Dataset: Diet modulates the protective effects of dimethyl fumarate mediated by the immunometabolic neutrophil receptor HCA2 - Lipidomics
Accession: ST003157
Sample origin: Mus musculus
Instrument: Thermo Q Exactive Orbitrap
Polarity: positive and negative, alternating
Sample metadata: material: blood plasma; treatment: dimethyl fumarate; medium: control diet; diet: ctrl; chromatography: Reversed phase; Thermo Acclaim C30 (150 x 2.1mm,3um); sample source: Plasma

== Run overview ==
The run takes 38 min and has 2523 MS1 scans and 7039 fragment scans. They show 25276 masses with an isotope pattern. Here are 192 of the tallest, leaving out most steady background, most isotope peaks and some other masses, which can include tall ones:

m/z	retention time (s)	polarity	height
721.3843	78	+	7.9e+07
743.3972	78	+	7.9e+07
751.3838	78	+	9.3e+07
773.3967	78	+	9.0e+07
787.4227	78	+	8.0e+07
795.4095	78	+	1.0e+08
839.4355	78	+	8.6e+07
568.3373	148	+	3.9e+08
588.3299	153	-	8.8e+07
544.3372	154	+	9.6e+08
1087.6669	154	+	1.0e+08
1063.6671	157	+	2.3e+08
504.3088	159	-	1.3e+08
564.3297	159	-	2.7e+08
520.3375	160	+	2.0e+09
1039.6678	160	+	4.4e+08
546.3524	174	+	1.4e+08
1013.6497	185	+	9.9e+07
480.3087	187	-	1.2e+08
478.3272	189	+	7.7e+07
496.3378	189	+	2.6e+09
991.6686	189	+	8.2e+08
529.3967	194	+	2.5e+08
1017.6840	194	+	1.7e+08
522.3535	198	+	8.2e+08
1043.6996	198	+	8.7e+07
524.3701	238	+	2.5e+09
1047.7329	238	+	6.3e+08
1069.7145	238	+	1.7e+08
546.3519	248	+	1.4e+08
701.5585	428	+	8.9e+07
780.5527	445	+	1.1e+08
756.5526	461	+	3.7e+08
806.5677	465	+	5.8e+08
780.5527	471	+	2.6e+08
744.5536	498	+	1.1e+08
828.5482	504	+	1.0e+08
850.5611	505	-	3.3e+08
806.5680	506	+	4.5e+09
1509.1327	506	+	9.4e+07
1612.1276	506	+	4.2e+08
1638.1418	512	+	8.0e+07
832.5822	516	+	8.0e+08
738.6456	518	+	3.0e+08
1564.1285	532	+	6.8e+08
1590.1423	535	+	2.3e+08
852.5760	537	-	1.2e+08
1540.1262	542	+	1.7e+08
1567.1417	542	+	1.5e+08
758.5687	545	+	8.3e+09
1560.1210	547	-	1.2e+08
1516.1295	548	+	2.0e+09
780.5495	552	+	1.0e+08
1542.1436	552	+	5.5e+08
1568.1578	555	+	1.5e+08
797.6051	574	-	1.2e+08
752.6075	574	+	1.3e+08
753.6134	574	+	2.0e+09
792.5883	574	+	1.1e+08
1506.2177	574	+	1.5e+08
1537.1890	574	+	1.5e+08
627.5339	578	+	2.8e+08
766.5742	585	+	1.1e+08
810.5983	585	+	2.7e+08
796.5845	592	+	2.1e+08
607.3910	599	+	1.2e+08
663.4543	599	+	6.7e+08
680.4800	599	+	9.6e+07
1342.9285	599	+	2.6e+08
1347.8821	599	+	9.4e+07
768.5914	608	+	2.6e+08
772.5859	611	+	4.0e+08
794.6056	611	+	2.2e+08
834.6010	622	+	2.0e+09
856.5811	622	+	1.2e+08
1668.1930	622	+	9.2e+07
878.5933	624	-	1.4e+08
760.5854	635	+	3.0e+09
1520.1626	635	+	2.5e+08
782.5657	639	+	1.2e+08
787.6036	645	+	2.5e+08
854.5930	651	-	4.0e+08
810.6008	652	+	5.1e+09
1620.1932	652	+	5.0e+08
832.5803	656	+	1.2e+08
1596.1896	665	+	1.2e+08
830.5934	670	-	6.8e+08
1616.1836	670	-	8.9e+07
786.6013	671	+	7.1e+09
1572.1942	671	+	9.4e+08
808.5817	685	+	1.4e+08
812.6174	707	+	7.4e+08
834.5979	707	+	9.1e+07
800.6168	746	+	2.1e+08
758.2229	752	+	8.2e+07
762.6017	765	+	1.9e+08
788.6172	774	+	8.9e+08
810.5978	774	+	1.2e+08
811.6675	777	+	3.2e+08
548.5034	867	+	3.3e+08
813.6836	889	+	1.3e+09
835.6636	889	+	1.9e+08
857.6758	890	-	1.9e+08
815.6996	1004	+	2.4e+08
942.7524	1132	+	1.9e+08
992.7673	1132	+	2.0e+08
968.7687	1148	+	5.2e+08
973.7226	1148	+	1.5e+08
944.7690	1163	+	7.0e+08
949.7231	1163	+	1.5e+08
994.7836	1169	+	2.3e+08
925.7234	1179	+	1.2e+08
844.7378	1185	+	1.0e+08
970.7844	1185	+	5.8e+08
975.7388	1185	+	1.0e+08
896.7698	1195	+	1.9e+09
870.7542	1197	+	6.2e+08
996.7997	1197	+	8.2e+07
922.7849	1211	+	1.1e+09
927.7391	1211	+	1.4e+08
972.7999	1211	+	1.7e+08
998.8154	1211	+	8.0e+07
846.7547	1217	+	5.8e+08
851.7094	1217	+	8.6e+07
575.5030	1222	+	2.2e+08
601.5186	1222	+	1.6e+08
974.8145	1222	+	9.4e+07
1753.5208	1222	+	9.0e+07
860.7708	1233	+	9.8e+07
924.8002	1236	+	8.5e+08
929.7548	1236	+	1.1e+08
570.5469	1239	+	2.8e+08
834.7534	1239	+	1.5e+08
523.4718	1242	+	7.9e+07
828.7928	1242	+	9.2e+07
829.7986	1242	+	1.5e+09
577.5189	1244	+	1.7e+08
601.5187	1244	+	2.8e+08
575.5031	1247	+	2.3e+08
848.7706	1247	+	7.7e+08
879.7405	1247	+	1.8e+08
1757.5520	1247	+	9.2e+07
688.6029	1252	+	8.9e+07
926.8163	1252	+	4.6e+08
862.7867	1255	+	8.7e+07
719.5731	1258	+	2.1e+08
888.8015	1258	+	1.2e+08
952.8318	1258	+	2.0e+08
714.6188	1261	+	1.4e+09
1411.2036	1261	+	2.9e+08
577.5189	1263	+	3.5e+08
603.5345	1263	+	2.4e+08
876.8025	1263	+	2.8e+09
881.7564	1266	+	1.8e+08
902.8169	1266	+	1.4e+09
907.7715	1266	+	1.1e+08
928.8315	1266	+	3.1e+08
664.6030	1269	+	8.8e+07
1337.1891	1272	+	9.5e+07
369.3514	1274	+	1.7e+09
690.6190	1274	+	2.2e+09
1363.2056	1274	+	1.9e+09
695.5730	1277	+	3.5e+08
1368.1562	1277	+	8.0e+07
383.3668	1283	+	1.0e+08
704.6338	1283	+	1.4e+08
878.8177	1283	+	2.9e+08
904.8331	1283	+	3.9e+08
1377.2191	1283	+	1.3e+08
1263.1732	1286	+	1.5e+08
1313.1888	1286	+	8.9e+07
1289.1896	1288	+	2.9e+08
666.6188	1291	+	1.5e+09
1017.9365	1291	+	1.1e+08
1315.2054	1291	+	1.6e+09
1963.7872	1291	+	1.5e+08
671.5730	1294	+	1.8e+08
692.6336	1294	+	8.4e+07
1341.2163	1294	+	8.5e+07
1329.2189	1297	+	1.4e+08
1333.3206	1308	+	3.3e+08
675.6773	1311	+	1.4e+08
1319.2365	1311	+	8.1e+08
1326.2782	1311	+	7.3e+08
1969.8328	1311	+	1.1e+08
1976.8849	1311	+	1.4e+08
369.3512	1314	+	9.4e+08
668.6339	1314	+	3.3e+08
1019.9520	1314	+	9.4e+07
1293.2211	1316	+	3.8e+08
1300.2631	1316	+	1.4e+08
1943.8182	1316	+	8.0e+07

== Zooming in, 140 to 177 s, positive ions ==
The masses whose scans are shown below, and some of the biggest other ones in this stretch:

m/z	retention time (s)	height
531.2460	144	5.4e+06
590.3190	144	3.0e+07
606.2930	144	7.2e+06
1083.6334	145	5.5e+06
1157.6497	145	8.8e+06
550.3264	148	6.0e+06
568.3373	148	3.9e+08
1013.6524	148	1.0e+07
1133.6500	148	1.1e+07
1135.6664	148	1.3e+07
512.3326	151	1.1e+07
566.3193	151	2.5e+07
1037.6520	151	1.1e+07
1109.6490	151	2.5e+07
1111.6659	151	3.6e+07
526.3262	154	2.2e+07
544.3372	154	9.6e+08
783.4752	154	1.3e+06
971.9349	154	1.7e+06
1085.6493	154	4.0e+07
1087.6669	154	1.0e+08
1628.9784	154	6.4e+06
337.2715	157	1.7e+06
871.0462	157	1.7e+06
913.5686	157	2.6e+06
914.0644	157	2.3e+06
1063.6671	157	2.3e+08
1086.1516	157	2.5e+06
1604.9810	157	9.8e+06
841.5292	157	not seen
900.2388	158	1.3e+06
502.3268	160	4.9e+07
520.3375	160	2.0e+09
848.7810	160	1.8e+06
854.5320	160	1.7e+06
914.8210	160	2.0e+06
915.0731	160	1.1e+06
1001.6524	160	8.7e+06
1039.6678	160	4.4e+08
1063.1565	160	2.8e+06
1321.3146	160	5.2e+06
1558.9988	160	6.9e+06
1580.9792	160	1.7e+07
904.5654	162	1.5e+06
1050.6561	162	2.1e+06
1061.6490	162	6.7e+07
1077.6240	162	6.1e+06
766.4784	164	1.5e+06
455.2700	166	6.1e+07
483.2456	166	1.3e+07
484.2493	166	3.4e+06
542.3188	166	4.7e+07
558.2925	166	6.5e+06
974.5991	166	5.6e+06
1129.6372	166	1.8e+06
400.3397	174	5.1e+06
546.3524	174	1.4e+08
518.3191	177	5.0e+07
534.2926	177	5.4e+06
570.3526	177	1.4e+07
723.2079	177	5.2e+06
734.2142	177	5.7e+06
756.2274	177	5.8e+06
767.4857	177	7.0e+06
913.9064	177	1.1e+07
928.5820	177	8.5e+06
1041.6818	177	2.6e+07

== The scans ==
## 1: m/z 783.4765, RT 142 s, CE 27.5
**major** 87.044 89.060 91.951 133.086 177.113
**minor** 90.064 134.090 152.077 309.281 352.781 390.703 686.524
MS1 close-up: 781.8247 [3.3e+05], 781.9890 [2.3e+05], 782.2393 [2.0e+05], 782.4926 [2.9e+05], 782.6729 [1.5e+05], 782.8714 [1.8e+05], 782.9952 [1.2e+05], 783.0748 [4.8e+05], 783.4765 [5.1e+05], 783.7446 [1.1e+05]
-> Small ions: 89.060 C4H9O2+, 87.044 C4H7O2+. No formula scored well. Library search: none. The spectrum may be mixed.

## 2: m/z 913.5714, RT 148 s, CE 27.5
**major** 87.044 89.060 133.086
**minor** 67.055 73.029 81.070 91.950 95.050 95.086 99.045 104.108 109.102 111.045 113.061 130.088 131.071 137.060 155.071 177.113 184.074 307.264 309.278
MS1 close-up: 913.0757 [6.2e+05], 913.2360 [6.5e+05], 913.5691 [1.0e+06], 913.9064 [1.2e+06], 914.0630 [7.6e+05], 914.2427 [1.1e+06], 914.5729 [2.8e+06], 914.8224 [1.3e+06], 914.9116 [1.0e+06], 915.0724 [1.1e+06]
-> Small ions: 113.061 C6H9O2+, 104.108 C5H14NO+, 99.045 C5H7O2+, 95.050 C6H7O+, 89.060 C4H9O2+, 87.044 C4H7O2+, 81.070 C6H9+, 73.029 C3H5O2+. No formula scored well. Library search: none. The spectrum may be mixed.

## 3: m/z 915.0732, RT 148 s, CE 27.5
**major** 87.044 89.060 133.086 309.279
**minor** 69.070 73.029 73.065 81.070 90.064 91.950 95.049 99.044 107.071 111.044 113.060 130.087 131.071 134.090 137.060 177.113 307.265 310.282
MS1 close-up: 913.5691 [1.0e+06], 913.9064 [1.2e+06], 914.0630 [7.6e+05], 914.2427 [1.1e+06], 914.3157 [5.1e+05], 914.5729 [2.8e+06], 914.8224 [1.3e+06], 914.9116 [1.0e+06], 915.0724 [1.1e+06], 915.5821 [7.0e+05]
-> Small ions: 89.060 C4H9O2+, 87.044 C4H7O2+, 73.029 C3H5O2+. No formula scored well. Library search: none. The spectrum may be mixed.

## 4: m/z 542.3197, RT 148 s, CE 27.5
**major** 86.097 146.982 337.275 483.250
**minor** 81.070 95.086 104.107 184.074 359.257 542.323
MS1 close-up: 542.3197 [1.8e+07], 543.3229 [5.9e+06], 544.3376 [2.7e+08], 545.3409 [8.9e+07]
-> Composition C26H50NNaO7P+; not identified further. Confidence 0.98. Likely class: Glycerophospholipids.
Peaks: 542.323: C26H50NNaO7P+ precursor; 483.250: C23H41NaO7P+ loss of C3H9N; 146.982: C2H5NaO4P+; 104.107: C5H14NO+; 86.097: C5H12N+

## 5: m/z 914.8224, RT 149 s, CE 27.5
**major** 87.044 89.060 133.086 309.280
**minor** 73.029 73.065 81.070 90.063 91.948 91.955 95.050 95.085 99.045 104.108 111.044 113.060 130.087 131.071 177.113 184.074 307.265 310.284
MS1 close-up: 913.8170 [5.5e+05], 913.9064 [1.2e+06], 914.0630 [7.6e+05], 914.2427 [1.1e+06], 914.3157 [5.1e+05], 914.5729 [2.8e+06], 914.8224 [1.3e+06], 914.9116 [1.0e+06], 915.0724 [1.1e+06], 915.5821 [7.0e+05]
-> Small ions: 131.071 C6H11O3+, 89.060 C4H9O2+, 87.044 C4H7O2+, 81.070 C6H9+, 73.029 C3H5O2+. No formula scored well. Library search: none. The spectrum may be mixed.

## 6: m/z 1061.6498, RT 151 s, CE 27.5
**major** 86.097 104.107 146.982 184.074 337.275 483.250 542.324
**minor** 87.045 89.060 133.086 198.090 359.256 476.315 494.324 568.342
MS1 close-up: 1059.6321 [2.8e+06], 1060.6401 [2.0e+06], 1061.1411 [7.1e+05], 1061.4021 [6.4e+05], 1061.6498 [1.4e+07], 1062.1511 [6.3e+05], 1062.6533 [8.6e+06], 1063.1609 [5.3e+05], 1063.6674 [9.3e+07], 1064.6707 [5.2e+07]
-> Elutes with scan 4, and together they fit one molecule, C26H50NO7P, as [M+Na]+ there and [2M+Na]+ here. The ion is then C52H100N2NaO14P2+.
Peaks: 146.982: C2H5NaO4P+; 104.107: C5H14NO+; 86.097: C5H12N+

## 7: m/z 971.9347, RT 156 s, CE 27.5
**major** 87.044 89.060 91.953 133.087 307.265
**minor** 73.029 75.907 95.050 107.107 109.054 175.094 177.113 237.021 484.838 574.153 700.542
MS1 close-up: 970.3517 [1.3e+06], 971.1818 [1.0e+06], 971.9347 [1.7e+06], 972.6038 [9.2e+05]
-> Small ions: 89.060 C4H9O2+, 87.044 C4H7O2+, 73.029 C3H5O2+. No formula scored well. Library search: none.

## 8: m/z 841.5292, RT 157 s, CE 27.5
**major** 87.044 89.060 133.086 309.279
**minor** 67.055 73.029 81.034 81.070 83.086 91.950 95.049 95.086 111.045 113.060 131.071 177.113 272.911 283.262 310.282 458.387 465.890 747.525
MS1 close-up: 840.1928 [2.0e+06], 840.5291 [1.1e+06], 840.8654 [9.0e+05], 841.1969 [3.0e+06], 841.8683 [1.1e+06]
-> Small ions: 89.060 C4H9O2+, 87.044 C4H7O2+, 73.029 C3H5O2+. No formula scored well. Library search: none.

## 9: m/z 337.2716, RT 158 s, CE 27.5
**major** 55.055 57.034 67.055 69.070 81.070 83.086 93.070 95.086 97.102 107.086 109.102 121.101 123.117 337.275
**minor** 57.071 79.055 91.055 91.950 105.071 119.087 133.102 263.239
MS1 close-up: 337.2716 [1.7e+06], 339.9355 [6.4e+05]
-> Ion formula probably C21H37O3+. Confidence 0.80.
Peaks: 337.275: C21H37O3+ precursor; 263.239: C18H31O+ loss of C3H6O2; 133.102: C10H13+; 123.117: C9H15+; 121.101: C9H13+; 119.087: C9H11+; 109.102: C8H13+; 107.086: C8H11+; 105.071: C8H9+; 97.102: C7H13+; 95.086: C7H11+; 93.070: C7H9+; 91.055: C7H7+; 83.086: C6H11+; 81.070: C6H9+; 79.055: C6H7+; 69.070: C5H9+; 67.055: C5H7+; 57.071: C4H9+; 57.034: C3H5O+; 55.055: C4H7+

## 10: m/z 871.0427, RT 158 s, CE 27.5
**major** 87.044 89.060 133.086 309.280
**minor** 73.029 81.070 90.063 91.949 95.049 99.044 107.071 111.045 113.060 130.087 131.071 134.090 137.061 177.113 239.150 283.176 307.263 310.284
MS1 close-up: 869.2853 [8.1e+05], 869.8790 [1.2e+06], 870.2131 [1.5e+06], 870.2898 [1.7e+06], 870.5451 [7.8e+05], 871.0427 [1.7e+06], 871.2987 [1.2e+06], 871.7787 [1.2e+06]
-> Small ions: 89.060 C4H9O2+, 87.044 C4H7O2+, 73.029 C3H5O2+. No formula scored well. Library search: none. The spectrum may be mixed.

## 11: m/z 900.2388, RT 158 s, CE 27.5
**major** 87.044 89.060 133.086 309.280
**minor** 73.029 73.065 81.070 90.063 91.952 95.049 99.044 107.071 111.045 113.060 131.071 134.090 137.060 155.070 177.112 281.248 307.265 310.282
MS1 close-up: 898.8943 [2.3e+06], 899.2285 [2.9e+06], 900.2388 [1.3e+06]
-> Small ions: 89.060 C4H9O2+, 87.044 C4H7O2+, 73.029 C3H5O2+. No formula scored well. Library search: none.

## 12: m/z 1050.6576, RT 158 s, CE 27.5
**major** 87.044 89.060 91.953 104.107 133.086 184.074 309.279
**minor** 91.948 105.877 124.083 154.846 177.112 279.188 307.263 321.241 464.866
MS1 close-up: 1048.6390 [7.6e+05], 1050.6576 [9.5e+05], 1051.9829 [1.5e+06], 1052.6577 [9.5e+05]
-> Small ions: 104.107 C5H14NO+, 89.060 C4H9O2+, 87.044 C4H7O2+. No formula scored well. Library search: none.

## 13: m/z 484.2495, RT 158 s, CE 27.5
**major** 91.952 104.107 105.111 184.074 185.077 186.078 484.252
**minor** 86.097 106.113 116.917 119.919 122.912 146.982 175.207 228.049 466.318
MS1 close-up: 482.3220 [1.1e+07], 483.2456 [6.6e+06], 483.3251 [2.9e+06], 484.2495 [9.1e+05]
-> Ion formula probably C24H39NO7P+. Possibly formed in the source. Confidence 0.64.
Peaks: 484.252: C24H39NO7P+ precursor; 184.074: C5H15NO4P+; 104.107: C5H14NO+; 86.097: C5H12N+

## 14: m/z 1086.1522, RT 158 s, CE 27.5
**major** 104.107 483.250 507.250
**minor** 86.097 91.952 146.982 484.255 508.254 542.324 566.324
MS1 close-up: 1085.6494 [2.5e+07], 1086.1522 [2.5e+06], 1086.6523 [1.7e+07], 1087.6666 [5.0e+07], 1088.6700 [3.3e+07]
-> Small ions: 104.107 C5H14NO+, 86.097 C5H12N+. No formula scored well. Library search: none.

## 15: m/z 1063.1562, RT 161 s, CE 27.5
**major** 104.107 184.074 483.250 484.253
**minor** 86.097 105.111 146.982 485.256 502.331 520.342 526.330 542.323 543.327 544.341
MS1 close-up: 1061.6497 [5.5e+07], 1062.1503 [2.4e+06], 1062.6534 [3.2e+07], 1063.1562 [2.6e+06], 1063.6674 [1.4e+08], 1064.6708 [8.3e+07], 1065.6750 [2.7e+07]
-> Small ions: 104.107 C5H14NO+, 86.097 C5H12N+. No formula scored well. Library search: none.

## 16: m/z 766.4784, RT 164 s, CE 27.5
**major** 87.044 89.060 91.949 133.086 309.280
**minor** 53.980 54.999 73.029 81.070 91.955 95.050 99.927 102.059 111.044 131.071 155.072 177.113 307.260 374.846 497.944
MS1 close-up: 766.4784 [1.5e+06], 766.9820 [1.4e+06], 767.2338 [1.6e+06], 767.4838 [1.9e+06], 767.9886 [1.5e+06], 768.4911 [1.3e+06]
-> Small ions: 155.072 C8H11O3+, 95.050 C6H7O+, 89.060 C4H9O2+, 87.044 C4H7O2+, 81.070 C6H9+, 73.029 C3H5O2+. No formula scored well. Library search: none.

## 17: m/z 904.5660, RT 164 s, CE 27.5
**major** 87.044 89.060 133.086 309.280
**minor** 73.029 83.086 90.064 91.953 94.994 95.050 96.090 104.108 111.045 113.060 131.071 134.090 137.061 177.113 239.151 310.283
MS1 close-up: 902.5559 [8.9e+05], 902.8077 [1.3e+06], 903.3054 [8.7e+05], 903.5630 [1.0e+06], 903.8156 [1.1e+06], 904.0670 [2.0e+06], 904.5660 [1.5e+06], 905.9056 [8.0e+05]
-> Small ions: 111.045 C6H7O2+, 89.060 C4H9O2+, 87.044 C4H7O2+, 73.029 C3H5O2+. No formula scored well. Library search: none. The spectrum may be mixed.

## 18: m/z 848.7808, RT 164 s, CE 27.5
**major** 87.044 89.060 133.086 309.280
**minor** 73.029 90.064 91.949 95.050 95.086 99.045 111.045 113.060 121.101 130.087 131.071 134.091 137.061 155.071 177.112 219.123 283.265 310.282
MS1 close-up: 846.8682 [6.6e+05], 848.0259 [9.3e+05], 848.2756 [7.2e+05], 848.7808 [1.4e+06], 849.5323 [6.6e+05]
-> Small ions: 131.071 C6H11O3+, 111.045 C6H7O2+, 89.060 C4H9O2+, 87.044 C4H7O2+. No formula scored well. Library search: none.

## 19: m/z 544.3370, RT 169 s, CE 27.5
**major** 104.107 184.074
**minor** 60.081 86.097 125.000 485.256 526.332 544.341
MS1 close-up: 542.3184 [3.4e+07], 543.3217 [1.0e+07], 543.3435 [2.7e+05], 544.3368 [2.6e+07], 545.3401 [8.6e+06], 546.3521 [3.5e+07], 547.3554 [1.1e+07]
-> Fragments are those of a lysophosphatidylcholine. Mass fits LPC 20:4, C28H50NO7P, as [M+H]+.
Peaks: 544.341: C28H51NO7P+ precursor; 526.332: C28H49NO6P+ loss of H2O; 184.074: C5H15NO4P+; 104.107: C5H14NO+; 86.097: C5H12N+

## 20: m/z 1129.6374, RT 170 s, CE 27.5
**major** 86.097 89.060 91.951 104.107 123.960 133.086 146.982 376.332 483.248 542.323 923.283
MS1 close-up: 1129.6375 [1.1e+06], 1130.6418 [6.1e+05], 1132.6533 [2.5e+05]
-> Small ions: 104.107 C5H14NO+, 89.060 C4H9O2+, 86.097 C5H12N+. No formula scored well. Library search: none.

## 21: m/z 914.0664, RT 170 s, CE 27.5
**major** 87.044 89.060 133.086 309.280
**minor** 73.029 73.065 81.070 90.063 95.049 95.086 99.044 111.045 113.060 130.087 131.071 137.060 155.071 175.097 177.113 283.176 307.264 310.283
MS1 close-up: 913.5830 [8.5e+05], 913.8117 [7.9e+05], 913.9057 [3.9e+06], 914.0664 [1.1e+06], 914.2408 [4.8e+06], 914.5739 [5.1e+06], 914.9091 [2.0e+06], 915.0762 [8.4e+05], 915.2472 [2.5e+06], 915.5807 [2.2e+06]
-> Small ions: 89.060 C4H9O2+, 87.044 C4H7O2+, 73.029 C3H5O2+. No formula scored well. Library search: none. The spectrum may be mixed.

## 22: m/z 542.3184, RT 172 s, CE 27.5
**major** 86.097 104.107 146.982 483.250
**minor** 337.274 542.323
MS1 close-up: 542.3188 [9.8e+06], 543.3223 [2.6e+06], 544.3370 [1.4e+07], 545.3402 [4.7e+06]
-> C26H50NNaO7P+; most likely C26H50NO7P as [M+Na]+. No structure assigned. Confidence 0.99.
Peaks: 542.323: C26H50NNaO7P+ precursor; 483.250: C23H41NaO7P+ loss of C3H9N; 146.982: C2H5NaO4P+; 104.107: C5H14NO+; 86.097: C5H12N+

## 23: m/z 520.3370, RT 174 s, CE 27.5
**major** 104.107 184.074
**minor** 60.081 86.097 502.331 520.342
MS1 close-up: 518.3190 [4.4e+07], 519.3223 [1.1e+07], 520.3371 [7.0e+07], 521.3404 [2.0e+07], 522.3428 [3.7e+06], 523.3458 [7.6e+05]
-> lysophosphatidylcholine; LPC 18:2; C26H50NO7P; [M+H]+.
Peaks: 520.342: C26H51NO7P+ precursor; 502.331: C26H49NO6P+ loss of H2O; 184.074: C5H15NO4P+; 104.107: C5H14NO+; 86.097: C5H12N+

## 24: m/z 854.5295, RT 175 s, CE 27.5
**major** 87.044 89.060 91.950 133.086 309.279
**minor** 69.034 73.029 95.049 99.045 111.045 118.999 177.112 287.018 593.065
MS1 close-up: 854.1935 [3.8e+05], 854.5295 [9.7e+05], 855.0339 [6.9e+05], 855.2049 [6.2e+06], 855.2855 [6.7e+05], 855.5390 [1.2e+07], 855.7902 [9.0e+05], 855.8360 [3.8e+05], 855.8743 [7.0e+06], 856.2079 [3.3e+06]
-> Small ions: 89.060 C4H9O2+, 87.044 C4H7O2+, 73.029 C3H5O2+. No formula scored well. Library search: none.

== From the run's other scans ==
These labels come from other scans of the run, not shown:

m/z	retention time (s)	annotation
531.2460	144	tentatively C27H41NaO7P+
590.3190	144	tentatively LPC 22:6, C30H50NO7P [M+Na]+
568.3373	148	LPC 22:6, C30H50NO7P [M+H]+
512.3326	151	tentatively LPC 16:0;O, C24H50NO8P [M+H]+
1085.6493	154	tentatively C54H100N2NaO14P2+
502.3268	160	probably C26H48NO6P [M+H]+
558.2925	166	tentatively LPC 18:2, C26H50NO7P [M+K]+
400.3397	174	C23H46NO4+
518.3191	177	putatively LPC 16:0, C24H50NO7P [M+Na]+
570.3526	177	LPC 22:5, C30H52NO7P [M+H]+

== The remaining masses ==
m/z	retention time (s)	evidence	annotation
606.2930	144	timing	probably [M+K]+ of the molecule that gives 590.3190 (tentatively LPC 22:6)
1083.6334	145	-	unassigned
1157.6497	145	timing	probably [2M+Na]+ of the molecule that gives 590.3190 (tentatively LPC 22:6)
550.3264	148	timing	probably [M+H-H2O]+ of the molecule that gives 568.3373 (LPC 22:6)
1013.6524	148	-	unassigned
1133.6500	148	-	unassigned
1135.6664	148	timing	probably [2M+H]+ of the molecule that gives 568.3373 (LPC 22:6)
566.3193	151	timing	probably [M+Na]+ of the molecule that gives 544.3372 (LPC 20:4)
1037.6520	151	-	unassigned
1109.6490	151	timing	probably [2M+Na]+ of the molecule that gives 544.3372 (LPC 20:4)
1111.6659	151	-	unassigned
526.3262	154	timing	probably [M+H-H2O]+ of the molecule that gives 544.3372 (LPC 20:4)
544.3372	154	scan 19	LPC 20:4, C28H50NO7P [M+H]+
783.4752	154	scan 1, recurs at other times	unassigned (perhaps background, or a peak's tail)
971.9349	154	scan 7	unassigned
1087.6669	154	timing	probably [2M+H]+ of the molecule that gives 544.3372 (LPC 20:4)
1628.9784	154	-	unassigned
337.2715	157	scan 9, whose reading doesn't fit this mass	unassigned
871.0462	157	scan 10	unassigned
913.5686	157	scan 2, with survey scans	probably an isotope peak of 913.2336
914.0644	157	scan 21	unassigned
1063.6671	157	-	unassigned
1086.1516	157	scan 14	unassigned
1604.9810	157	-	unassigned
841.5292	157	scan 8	unassigned
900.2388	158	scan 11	unassigned
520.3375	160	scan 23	LPC 18:2, C26H50NO7P [M+H]+
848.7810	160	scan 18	unassigned
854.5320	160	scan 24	unassigned
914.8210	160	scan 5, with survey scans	probably an isotope peak of 914.3147
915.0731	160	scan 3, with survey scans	probably an isotope peak of 914.0644
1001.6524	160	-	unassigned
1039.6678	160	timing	probably [2M+H]+ of the molecule that gives 520.3375 (LPC 18:2)
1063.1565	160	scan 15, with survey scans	probably an isotope peak of 1062.1506
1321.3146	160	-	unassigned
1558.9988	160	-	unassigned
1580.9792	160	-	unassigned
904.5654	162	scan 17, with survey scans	probably an isotope peak of 903.5621
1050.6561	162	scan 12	unassigned
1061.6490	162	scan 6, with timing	probably [2M+Na]+ of the molecule that gives 520.3375 (LPC 18:2)
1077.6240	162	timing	probably [2M+K]+ of the molecule that gives 520.3375 (LPC 18:2)
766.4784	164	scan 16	unassigned
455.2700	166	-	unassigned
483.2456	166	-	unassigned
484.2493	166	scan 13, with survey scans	probably an isotope peak of 483.2456, and not the ion that its scan alone suggests
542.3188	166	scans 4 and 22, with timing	probably [M+Na]+ of the molecule that gives 558.2925 (tentatively LPC 18:2)
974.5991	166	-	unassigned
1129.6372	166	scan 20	unassigned
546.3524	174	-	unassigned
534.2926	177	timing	probably [M+K]+ of the molecule that gives 518.3191 (putatively LPC 16:0)
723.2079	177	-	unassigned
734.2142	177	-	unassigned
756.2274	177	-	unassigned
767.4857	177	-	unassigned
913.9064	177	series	likely an ethoxylated polymer, in a series with steps of C2H4O
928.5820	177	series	likely an ethoxylated polymer, in a series with steps of C2H4O
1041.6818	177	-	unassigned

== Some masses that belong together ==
- At 144 s, 3 masses probably come from one molecule, tentatively LPC 22:6 (C30H50NO7P): 590.3190 [M+Na]+, 606.2930 [M+K]+ and 1157.6497 [2M+Na]+.
- At 148 s, 3 masses probably come from one molecule, LPC 22:6 (C30H50NO7P): 568.3373 [M+H]+, 550.3264 [M+H-H2O]+ and 1135.6664 [2M+H]+.
- At 154 s, 5 masses probably come from one molecule, LPC 20:4 (C28H50NO7P): 544.3372 [M+H]+, 566.3193 [M+Na]+, 526.3262 [M+H-H2O]+, 1087.6669 [2M+H]+ and 1109.6490 [2M+Na]+.
- At 160 s, 4 masses probably come from one molecule, LPC 18:2 (C26H50NO7P): 520.3375 [M+H]+, 1039.6678 [2M+H]+, 1061.6490 [2M+Na]+ and 1077.6240 [2M+K]+.
- At 166 s, 2 masses probably come from one molecule, tentatively LPC 18:2 (C26H50NO7P): 558.2925 [M+K]+ and 542.3188 [M+Na]+.
- At 177 s, 2 masses probably come from one molecule, putatively LPC 16:0 (C24H50NO7P): 518.3191 [M+Na]+ and 534.2926 [M+K]+.